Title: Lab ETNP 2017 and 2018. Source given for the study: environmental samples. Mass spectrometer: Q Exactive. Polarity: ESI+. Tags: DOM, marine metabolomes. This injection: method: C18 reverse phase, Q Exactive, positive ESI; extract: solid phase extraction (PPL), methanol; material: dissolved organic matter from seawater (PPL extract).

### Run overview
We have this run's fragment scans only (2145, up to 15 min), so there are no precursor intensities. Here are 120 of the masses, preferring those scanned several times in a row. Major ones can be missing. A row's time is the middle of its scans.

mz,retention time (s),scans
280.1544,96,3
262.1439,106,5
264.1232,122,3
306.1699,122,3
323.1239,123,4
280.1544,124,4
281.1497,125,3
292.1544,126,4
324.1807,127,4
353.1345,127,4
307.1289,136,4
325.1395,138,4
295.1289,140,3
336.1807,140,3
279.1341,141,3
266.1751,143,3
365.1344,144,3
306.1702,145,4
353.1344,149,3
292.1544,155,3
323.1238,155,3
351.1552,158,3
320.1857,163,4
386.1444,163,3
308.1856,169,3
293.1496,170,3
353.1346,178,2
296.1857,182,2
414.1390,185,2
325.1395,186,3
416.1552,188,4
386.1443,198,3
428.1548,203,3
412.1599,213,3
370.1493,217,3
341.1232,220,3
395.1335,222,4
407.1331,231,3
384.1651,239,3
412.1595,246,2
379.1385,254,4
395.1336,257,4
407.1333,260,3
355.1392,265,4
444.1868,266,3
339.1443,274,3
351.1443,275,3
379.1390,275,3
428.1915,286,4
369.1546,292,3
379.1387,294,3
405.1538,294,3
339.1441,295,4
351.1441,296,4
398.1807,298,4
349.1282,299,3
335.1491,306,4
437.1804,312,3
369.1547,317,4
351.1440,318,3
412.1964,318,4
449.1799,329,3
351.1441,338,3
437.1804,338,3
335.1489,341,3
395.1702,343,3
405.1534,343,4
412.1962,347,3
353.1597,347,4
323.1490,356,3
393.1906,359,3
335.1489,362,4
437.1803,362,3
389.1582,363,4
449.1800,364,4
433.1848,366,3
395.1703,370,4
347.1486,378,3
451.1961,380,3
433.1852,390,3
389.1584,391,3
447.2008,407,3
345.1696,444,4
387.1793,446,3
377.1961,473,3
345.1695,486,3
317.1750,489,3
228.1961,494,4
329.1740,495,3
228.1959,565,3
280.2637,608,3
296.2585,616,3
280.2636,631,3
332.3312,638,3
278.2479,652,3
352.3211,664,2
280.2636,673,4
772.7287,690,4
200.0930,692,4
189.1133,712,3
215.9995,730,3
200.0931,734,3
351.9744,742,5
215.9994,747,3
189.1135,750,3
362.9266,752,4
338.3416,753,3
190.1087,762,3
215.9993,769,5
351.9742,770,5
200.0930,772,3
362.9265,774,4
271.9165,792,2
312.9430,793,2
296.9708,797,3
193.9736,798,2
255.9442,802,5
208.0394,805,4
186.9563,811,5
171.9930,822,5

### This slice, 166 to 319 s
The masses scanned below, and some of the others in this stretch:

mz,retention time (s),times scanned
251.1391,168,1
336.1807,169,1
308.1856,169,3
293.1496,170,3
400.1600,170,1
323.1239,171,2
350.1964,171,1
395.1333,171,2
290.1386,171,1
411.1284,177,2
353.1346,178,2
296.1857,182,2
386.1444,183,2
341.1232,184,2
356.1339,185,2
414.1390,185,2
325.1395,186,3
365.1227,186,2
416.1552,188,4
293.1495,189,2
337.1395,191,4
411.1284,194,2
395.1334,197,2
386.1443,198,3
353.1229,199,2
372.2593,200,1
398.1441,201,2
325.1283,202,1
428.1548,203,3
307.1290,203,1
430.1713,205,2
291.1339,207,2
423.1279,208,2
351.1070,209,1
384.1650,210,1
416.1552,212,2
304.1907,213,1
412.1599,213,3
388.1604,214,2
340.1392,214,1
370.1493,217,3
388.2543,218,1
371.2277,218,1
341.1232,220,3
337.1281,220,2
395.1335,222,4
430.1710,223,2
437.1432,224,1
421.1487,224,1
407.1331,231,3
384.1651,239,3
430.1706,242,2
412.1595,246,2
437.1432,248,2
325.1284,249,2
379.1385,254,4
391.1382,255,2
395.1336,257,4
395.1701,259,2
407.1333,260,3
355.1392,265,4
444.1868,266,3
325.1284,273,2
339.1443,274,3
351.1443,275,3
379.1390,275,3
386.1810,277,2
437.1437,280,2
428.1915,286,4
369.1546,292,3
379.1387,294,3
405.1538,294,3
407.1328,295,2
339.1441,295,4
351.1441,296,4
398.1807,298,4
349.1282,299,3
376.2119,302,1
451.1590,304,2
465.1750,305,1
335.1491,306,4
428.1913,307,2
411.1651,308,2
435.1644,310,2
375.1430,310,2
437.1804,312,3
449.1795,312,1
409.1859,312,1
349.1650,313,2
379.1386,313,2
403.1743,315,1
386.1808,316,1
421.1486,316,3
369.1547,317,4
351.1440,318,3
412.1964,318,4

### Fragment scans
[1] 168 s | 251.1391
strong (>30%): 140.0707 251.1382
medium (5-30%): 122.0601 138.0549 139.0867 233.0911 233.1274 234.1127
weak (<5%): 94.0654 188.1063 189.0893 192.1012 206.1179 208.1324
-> Ion C13H19N2O3+, likely [M+H]+ of C13H18N2O3; structure open.
Fragment ions:
- 251.1382 C13H19N2O3+ precursor
- 234.1127 C13H16NO3+ loss of NH3
- 208.1324 C12H18NO2+ loss of HNCO
- 206.1179 C12H16NO2+ loss of CH3NO
- 192.1012 C11H14NO2+ loss of C2H5NO
- 188.1063 C12H14NO+ loss of CH5NO2
- 140.0707 C7H10NO2+
- 139.0867 C7H11N2O+
- 138.0549 C7H8NO2+
- 122.0601 C7H8NO+
- 94.0654 C6H8N+
Ranked candidates for C13H18N2O3 [M+H]+:
- Cladosin C (major tautomer), CC(C)=C1NC(=O)C(C(=N)C=CCC(C)O)=C1O (0.14)
- none of these (0.86)

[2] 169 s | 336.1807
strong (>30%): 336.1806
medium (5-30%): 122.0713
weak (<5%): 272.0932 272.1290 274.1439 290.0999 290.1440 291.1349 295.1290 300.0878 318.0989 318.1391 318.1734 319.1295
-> Ion formula probably C18H26NO5+. A better scan would help confirm this.

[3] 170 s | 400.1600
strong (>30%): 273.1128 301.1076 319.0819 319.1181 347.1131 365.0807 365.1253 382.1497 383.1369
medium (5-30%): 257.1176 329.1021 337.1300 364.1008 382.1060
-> The ion is C18H26NO9+.
Fragment ions:
- 382.1497 C18H24NO8+ loss of H2O
- 347.1131 C18H19O7+ loss of 2 H2O + NH3
- 329.1021 C18H17O6+
- 319.1181 C17H19O6+
- 319.0819 C16H15O7+
- 301.1076 C17H17O5+
- 273.1128 C16H17O4+
- 257.1176 C16H17O3+

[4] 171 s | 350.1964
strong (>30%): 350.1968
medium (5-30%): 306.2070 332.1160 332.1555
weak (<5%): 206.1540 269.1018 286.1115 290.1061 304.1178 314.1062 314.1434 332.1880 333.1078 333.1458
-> Reads as metal adduct ion.

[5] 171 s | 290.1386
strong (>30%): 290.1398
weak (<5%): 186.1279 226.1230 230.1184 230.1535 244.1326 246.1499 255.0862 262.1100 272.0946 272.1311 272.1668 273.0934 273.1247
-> Ion C16H20NO4+, likely [M+H]+ of C16H19NO4; structure open.
Fragment ions:
- 290.1398 C16H20NO4+ precursor
- 246.1499 C15H20NO2+ loss of CO2
- 244.1326 C15H18NO2+ loss of CH2O2
- 230.1184 C14H16NO2+ loss of C2H4O2
- 226.1230 C15H16NO+ loss of CH2O2 + H2O
- 186.1279 C13H16N+

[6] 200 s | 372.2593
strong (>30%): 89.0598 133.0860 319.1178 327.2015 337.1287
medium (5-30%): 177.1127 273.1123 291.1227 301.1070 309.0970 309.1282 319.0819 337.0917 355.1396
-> Ion formula probably C16H38NO8+. A better scan would help confirm this. Much of the strong signal is not assigned to this ion.

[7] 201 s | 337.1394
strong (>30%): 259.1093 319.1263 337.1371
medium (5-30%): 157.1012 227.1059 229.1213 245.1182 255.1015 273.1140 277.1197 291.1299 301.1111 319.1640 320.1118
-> Small ions: 157.1012 C12H13+.

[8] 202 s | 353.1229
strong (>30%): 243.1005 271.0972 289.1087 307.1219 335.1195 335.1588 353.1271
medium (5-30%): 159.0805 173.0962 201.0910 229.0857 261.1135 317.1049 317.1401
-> Unassigned.

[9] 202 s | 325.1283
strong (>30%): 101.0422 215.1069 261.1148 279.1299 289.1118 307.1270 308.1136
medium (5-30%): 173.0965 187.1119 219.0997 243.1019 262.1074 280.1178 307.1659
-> Ion C16H21O7+, likely [M+H]+ of C16H20O7; structure open.

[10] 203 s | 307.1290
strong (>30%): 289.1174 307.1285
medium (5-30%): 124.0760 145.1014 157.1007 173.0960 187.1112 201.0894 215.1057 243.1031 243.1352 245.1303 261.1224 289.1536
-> Ion formula probably C15H19N2O5+.
Fragment ions:
- 307.1285 C15H19N2O5+ precursor
- 187.1112 C13H15O+
- 173.0960 C12H13O+
- 157.1007 C12H13+
- 145.1014 C11H13+
- 124.0760 C7H10NO+
Ranked candidates for C15H18N2O5 [M+H]+:
- COc1ccc(CCN2C(=O)NC(CCC(=O)O)C2=O)cc1 (0.17)
- none of these (0.83)

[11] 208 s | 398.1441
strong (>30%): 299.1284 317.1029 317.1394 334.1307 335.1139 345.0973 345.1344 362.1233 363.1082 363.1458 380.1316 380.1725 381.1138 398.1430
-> The ion is C18H24NO9+.

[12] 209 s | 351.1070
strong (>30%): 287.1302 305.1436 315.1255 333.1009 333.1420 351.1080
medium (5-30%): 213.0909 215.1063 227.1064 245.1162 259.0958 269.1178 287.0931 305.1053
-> Ion formula probably C17H19O8+. Another ion of the same compound would help confirm this.
Fragment ions:
- 351.1080 C17H19O8+ precursor
- 259.0958 C15H15O4+ loss of C2H4O4
- 227.1064 C15H15O2+
- 215.1063 C14H15O2+
- 213.0909 C14H13O2+

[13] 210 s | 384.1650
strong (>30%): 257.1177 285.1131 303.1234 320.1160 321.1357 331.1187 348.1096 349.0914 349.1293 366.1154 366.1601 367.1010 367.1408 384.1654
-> Ion C18H26NO8+, likely [M+NH4]+ of C18H22O8; structure open. A better scan would help confirm this.
Fragment ions:
- 384.1654 C18H26NO8+ precursor
- 349.1293 C18H21O7+ loss of H2O + NH3
- 331.1187 C18H19O6+ loss of 2 H2O + NH3
- 303.1234 C17H19O5+
- 285.1131 C17H17O4+
- 257.1177 C16H17O3+

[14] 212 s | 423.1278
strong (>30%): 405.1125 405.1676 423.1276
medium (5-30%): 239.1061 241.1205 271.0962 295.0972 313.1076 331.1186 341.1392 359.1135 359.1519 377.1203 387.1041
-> Reads as metal adduct ion.

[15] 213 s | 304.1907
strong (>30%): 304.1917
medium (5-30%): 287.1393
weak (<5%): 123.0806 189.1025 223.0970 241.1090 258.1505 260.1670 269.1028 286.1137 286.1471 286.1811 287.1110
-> Ion formula probably C18H26NO3+. Another ion of the same compound would help confirm this.

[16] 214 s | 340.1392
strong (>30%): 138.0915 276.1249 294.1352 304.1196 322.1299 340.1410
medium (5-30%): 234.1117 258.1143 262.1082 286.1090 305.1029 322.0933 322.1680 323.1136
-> The ion is C16H22NO7+.

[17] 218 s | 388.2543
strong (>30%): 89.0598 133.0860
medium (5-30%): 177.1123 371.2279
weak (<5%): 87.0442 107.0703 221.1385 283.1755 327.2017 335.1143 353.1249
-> Octaethylene glycol, OCCOCCOCCOCCOCCOCCOCCOCCO; C16H34O9, [M+NH4]+. No standard was run.
Fragment ions:
- 371.2279 C16H35O9+ loss of NH3
- 177.1123 C8H17O4+ (*CCOCCOCCOCCO)
- 133.0860 C6H13O3+ (*CCOCCOCCO)
- 89.0598 C4H9O2+ (*CCOCCO)
Ranked candidates for C16H34O9 [M+NH4]+:
- Octaethylene glycol, OCCOCCOCCOCCOCCOCCOCCOCCO (0.90)
- none of these (0.10)

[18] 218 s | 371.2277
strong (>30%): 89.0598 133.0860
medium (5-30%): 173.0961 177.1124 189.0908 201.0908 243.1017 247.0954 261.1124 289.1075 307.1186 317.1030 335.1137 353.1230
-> Elutes with scan 17, and the two masses fit one molecule, C16H34O9, as [M+NH4]+ there and [M+H]+ here. [M+H]+ of C16H34O9; best candidate, uncertain: Octaethylene glycol, OCCOCCOCCOCCOCCOCCOCCOCCO.
Fragment ions:
- 201.0908 C13H13O2+
- 189.0908 C12H13O2+
- 177.1124 C8H17O4+
- 173.0961 C12H13O+
- 133.0860 C6H13O3+
- 89.0598 C4H9O2+
Ranked candidates for C16H34O9 [M+H]+:
- Octaethylene glycol, OCCOCCOCCOCCOCCOCCOCCOCCO (0.62)
- none of these (0.38)

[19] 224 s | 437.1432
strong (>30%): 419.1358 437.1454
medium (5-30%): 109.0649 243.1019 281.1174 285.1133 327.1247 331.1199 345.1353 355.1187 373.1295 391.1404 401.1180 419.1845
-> Ion formula probably C21H25O10+. A better scan would help confirm this.
Fragment ions:
- 437.1454 C21H25O10+ precursor
- 373.1295 C20H21O7+ loss of CH2O2 + H2O
- 355.1187 C20H19O6+
- 285.1133 C17H17O4+
- 281.1174 C18H17O3+
- 243.1019 C15H15O3+
- 109.0649 C7H9O+

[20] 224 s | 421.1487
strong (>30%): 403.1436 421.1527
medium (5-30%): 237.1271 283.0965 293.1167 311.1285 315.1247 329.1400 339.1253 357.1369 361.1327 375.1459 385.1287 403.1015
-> Neutral losses: 2 H2O to 385.1287.

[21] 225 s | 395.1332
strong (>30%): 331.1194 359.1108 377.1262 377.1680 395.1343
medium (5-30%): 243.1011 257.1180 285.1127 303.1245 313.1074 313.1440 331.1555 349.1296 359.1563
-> Ion C19H23O9+, likely [M+H]+ of C19H22O9; structure open.
Fragment ions:
- 395.1343 C19H23O9+ precursor
- 313.1074 C18H17O5+
- 285.1127 C17H17O4+
- 257.1180 C16H17O3+
- 243.1011 C15H15O3+

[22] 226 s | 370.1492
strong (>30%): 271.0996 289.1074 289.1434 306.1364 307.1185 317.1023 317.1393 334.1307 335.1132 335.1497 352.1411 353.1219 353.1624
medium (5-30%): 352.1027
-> Ion C17H24NO8+, likely [M+NH4]+ of C17H20O8; structure open.

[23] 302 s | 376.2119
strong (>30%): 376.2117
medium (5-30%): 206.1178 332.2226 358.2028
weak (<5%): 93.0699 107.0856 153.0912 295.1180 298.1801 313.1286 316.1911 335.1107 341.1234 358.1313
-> Ion C21H30NO5+, likely [M+H]+ of C21H29NO5; structure open.
Fragment ions:
- 376.2117 C21H30NO5+ precursor
- 332.2226 C20H30NO3+ loss of CO2
- 316.1911 C19H26NO3+ loss of C2H4O2
- 298.1801 C19H24NO2+ loss of C2H6O3
- 206.1178 C12H16NO2+
- 153.0912 C9H13O2+
- 107.0856 C8H11+
- 93.0699 C7H9+

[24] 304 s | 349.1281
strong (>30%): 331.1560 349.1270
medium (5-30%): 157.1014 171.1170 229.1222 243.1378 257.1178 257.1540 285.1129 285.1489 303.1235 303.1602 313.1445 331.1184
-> Ion C18H21O7+, likely [M+H]+ of C18H20O7; structure open.
Fragment ions:
- 349.1270 C18H21O7+ precursor
- 331.1184 C18H19O6+ loss of H2O
- 303.1235 C17H19O5+ loss of CH2O2
- 285.1129 C17H17O4+ loss of CH2O2 + H2O
- 257.1178 C16H17O3+ loss of C2H4O4
- 243.1378 C16H19O2+
- 229.1222 C15H17O2+
- 171.1170 C13H15+
- 157.1014 C12H13+

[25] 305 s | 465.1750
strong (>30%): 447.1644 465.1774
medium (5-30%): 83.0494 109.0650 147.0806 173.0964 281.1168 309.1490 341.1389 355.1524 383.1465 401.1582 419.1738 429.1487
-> Ion formula probably C23H29O10+.
Fragment ions:
- 465.1774 C23H29O10+ precursor
- 447.1644 C23H27O9+ loss of H2O
- 341.1389 C20H21O5+
- 309.1490 C20H21O3+
- 281.1168 C18H17O3+
- 173.0964 C12H13O+
- 147.0806 C10H11O+
- 109.0650 C7H9O+
- 83.0494 C5H7O+

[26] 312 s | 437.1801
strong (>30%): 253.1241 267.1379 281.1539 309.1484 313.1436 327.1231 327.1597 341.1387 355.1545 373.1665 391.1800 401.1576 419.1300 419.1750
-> Ion C22H29O9+, likely [M+H]+ of C22H28O9; structure open.
Fragment ions:
- 355.1545 C21H23O5+
- 341.1387 C20H21O5+
- 327.1597 C20H23O4+
- 327.1231 C19H19O5+
- 313.1436 C19H21O4+
- 309.1484 C20H21O3+
- 281.1539 C19H21O2+
- 267.1379 C18H19O2+

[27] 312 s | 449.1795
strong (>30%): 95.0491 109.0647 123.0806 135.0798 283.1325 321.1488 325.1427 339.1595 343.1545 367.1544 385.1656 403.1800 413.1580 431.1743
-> Ion formula probably C23H29O9+. A better scan would help confirm this.
Fragment ions:
- 385.1656 C22H25O6+ loss of CH2O2 + H2O
- 367.1544 C22H23O5+
- 343.1545 C20H23O5+
- 339.1595 C21H23O4+
- 325.1427 C20H21O4+
- 321.1488 C21H21O3+
- 283.1325 C18H19O3+
- 135.0798 C9H11O+
- 123.0806 C8H11O+
- 109.0647 C7H9O+
- 95.0491 C6H7O+

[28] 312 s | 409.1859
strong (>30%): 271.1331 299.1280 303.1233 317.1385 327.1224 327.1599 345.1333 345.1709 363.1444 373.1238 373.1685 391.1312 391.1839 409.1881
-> Ion C21H29O8+, likely [M+H]+ of C21H28O8; structure open.
Fragment ions:
- 409.1881 C21H29O8+ precursor
- 363.1444 C19H23O7+ loss of C2H6O
- 345.1709 C20H25O5+ loss of CH2O2 + H2O
- 345.1333 C19H21O6+
- 327.1599 C20H23O4+
- 327.1224 C19H19O5+
- 317.1385 C18H21O5+ loss of C3H8O3
- 303.1233 C17H19O5+
- 299.1280 C18H19O4+
- 271.1331 C17H19O3+

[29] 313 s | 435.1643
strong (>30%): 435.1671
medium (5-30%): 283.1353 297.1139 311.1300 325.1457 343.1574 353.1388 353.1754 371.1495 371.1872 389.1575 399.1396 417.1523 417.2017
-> Ion formula probably C22H27O9+.

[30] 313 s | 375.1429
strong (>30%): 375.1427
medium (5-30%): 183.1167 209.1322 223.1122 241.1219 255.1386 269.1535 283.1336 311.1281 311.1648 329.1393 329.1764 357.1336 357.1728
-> Ion C20H23O7+, likely [M+H]+ of C20H22O7; structure open. A better scan would help confirm this.
Fragment ions:
- 375.1427 C20H23O7+ precursor
- 357.1336 C20H21O6+ loss of H2O
- 329.1393 C19H21O5+ loss of CH2O2
- 311.1281 C19H19O4+ loss of CH2O2 + H2O
- 283.1336 C18H19O3+ loss of C2H4O4
- 269.1535 C18H21O2+
- 255.1386 C17H19O2+
- 241.1219 C16H17O2+
- 223.1122 C16H15O+
- 209.1322 C16H17+
- 183.1167 C14H15+

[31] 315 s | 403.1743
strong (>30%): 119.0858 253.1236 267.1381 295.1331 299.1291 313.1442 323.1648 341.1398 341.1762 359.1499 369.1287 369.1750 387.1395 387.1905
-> Ion formula probably C22H27O7+. A better scan would help confirm this.
Fragment ions:
- 359.1499 C20H23O6+ loss of C2H4O
- 323.1648 C21H23O3+ loss of CH4O4
- 313.1442 C19H21O4+ loss of C3H6O3
- 295.1331 C19H19O3+
- 267.1381 C18H19O2+
- 119.0858 C9H11+

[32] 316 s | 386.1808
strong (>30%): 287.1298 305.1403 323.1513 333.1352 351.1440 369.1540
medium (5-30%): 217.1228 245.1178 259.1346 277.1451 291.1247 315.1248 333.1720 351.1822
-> The ion is C18H28NO8+. A better scan would help confirm this.

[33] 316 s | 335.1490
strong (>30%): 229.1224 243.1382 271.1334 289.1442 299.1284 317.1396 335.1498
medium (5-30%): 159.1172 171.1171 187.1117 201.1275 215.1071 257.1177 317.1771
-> Ion C18H23O6+, likely [M+H]+ of C18H22O6; structure open.
Fragment ions:
- 335.1498 C18H23O6+ precursor
- 299.1284 C18H19O4+ loss of 2 H2O
- 289.1442 C17H21O4+ loss of CH2O2
- 271.1334 C17H19O3+ loss of CH2O2 + H2O
- 257.1177 C16H17O3+ loss of C2H6O3
- 243.1382 C16H19O2+ loss of C2H4O4
- 229.1224 C15H17O2+
- 215.1071 C14H15O2+
- 201.1275 C14H17O+
- 187.1117 C13H15O+
- 171.1171 C13H15+
- 159.1172 C12H15+

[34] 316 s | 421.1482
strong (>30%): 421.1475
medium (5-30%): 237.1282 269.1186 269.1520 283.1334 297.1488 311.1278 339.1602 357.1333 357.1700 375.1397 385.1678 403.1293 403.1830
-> The ion is C21H25O9+.
Fragment ions:
- 421.1475 C21H25O9+ precursor
- 357.1333 C20H21O6+ loss of CH2O2 + H2O
- 311.1278 C19H19O4+
- 297.1488 C19H21O3+
- 283.1334 C18H19O3+
- 237.1282 C17H17O+

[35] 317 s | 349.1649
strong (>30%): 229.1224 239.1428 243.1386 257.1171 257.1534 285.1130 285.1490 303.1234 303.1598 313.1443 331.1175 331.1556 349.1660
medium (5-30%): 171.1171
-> Ion C19H25O6+, likely [M+H]+ of C19H24O6; structure open.
Fragment ions:
- 349.1660 C19H25O6+ precursor
- 313.1443 C19H21O4+ loss of 2 H2O
- 303.1598 C18H23O4+ loss of CH2O2
- 303.1234 C17H19O5+ loss of C2H6O
- 285.1490 C18H21O3+ loss of CH2O2 + H2O
- 285.1130 C17H17O4+
- 257.1534 C17H21O2+ loss of C2H4O4
- 257.1171 C16H17O3+ loss of C3H8O3
- 243.1386 C16H19O2+
- 239.1428 C17H19O+
- 229.1224 C15H17O2+
- 171.1171 C13H15+

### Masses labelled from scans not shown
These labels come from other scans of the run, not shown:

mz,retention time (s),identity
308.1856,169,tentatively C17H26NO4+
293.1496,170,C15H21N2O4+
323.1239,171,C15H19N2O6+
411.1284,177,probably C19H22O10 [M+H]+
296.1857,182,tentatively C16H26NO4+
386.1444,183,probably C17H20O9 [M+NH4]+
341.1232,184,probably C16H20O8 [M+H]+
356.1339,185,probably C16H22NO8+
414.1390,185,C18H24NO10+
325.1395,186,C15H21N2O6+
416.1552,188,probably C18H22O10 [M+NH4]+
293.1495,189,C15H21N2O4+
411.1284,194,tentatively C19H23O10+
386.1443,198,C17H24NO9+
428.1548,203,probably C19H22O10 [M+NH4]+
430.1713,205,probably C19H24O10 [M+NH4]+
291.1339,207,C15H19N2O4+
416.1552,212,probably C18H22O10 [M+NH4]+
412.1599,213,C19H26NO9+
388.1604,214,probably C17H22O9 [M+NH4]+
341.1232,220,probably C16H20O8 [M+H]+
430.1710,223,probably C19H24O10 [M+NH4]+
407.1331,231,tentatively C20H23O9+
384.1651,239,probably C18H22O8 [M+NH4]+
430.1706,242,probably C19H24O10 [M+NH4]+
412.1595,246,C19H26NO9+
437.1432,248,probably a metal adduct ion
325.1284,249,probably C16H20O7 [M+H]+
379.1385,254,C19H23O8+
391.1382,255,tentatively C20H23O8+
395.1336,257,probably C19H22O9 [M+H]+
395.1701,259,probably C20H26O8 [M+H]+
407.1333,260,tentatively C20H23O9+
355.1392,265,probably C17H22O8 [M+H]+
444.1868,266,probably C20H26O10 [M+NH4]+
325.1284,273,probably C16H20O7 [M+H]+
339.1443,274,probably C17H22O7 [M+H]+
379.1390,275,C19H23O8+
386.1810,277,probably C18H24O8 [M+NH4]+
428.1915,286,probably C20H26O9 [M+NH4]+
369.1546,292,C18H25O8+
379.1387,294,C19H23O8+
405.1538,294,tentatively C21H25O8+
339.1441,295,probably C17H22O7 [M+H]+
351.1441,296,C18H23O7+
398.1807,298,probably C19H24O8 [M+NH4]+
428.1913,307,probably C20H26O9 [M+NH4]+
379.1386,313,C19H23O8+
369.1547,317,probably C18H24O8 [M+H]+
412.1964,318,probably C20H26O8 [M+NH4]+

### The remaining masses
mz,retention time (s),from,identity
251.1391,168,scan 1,probably C13H18N2O3 [M+H]+
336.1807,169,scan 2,tentatively C18H26NO5+
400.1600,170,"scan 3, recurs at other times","C18H26NO9+ (perhaps background, or a peak's tail)"
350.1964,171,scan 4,probably a metal adduct ion
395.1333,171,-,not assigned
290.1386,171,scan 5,probably C16H19NO4 [M+H]+
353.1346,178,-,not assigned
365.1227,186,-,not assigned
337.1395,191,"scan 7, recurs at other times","not assigned (perhaps background, or a peak's tail)"
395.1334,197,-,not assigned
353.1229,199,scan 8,not assigned
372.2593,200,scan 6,tentatively C16H38NO8+ (the spectrum may be mixed)
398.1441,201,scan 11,probably C18H24NO9+
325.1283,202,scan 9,probably C16H20O7 [M+H]+
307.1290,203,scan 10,tentatively C15H19N2O5+
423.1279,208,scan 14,probably a metal adduct ion
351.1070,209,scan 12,tentatively C17H19O8+
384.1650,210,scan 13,probably C18H22O8 [M+NH4]+
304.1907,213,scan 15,tentatively C18H26NO3+
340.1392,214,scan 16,probably C16H22NO7+
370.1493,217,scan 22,probably C17H20O8 [M+NH4]+
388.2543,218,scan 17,"Octaethylene glycol, C16H34O9 [M+NH4]+, usually a lab contaminant"
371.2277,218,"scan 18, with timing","probably [M+H]+ of the molecule that gives 388.2543 (Octaethylene glycol), usually a lab contaminant"
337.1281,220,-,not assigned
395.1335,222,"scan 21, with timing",probably [M+H-H2O]+ of the molecule that gives 430.1710 (C19H24O10)
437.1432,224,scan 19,tentatively C21H25O10+
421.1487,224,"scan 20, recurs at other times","not assigned (perhaps background, or a peak's tail)"
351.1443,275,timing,probably [M+H-H2O]+ of the molecule that gives 386.1810 (C18H24O8)
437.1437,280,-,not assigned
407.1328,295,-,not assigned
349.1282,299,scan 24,probably C18H20O7 [M+H]+
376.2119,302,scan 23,probably C21H29NO5 [M+H]+
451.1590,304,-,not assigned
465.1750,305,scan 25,tentatively C23H29O10+
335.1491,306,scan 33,probably C18H22O6 [M+H]+
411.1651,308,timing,probably [M+H]+ of the molecule that gives 428.1913 (C20H26O9)
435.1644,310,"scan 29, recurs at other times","tentatively C22H27O9+ (perhaps background, or a peak's tail)"
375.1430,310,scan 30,probably C20H22O7 [M+H]+
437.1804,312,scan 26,probably C22H28O9 [M+H]+
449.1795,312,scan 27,tentatively C23H29O9+
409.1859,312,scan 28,probably C21H28O8 [M+H]+
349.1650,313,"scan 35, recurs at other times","probably C19H24O6 [M+H]+ (perhaps background, or a peak's tail)"
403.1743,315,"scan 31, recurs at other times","tentatively C22H27O7+ (perhaps background, or a peak's tail)"
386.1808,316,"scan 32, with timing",probably [M+NH4]+ of the molecule that gives 369.1547 (C18H24O8)
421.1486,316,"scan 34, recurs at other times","C21H25O9+ (perhaps background, or a peak's tail)"
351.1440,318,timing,probably [M+H-H2O]+ of the molecule that gives 369.1547 (C18H24O8)

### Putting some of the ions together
- At 218 s, 2 masses probably come from one molecule, Octaethylene glycol (C16H34O9), usually a lab contaminant: 388.2543 [M+NH4]+ and 371.2277 [M+H]+.
- At 223 s, 2 masses probably come from one molecule, C19H24O10: 430.1710 [M+NH4]+ and 395.1335 [M+H-H2O]+.
- At 277 s, 2 masses probably come from one molecule, C18H24O8: 386.1810 [M+NH4]+ and 351.1443 [M+H-H2O]+.
- At 307 s, 2 masses probably come from one molecule, C20H26O9: 428.1913 [M+NH4]+ and 411.1651 [M+H]+.
- At 317 s, 3 masses probably come from one molecule, C18H24O8: 369.1547 [M+H]+, 386.1808 [M+NH4]+ and 351.1440 [M+H-H2O]+.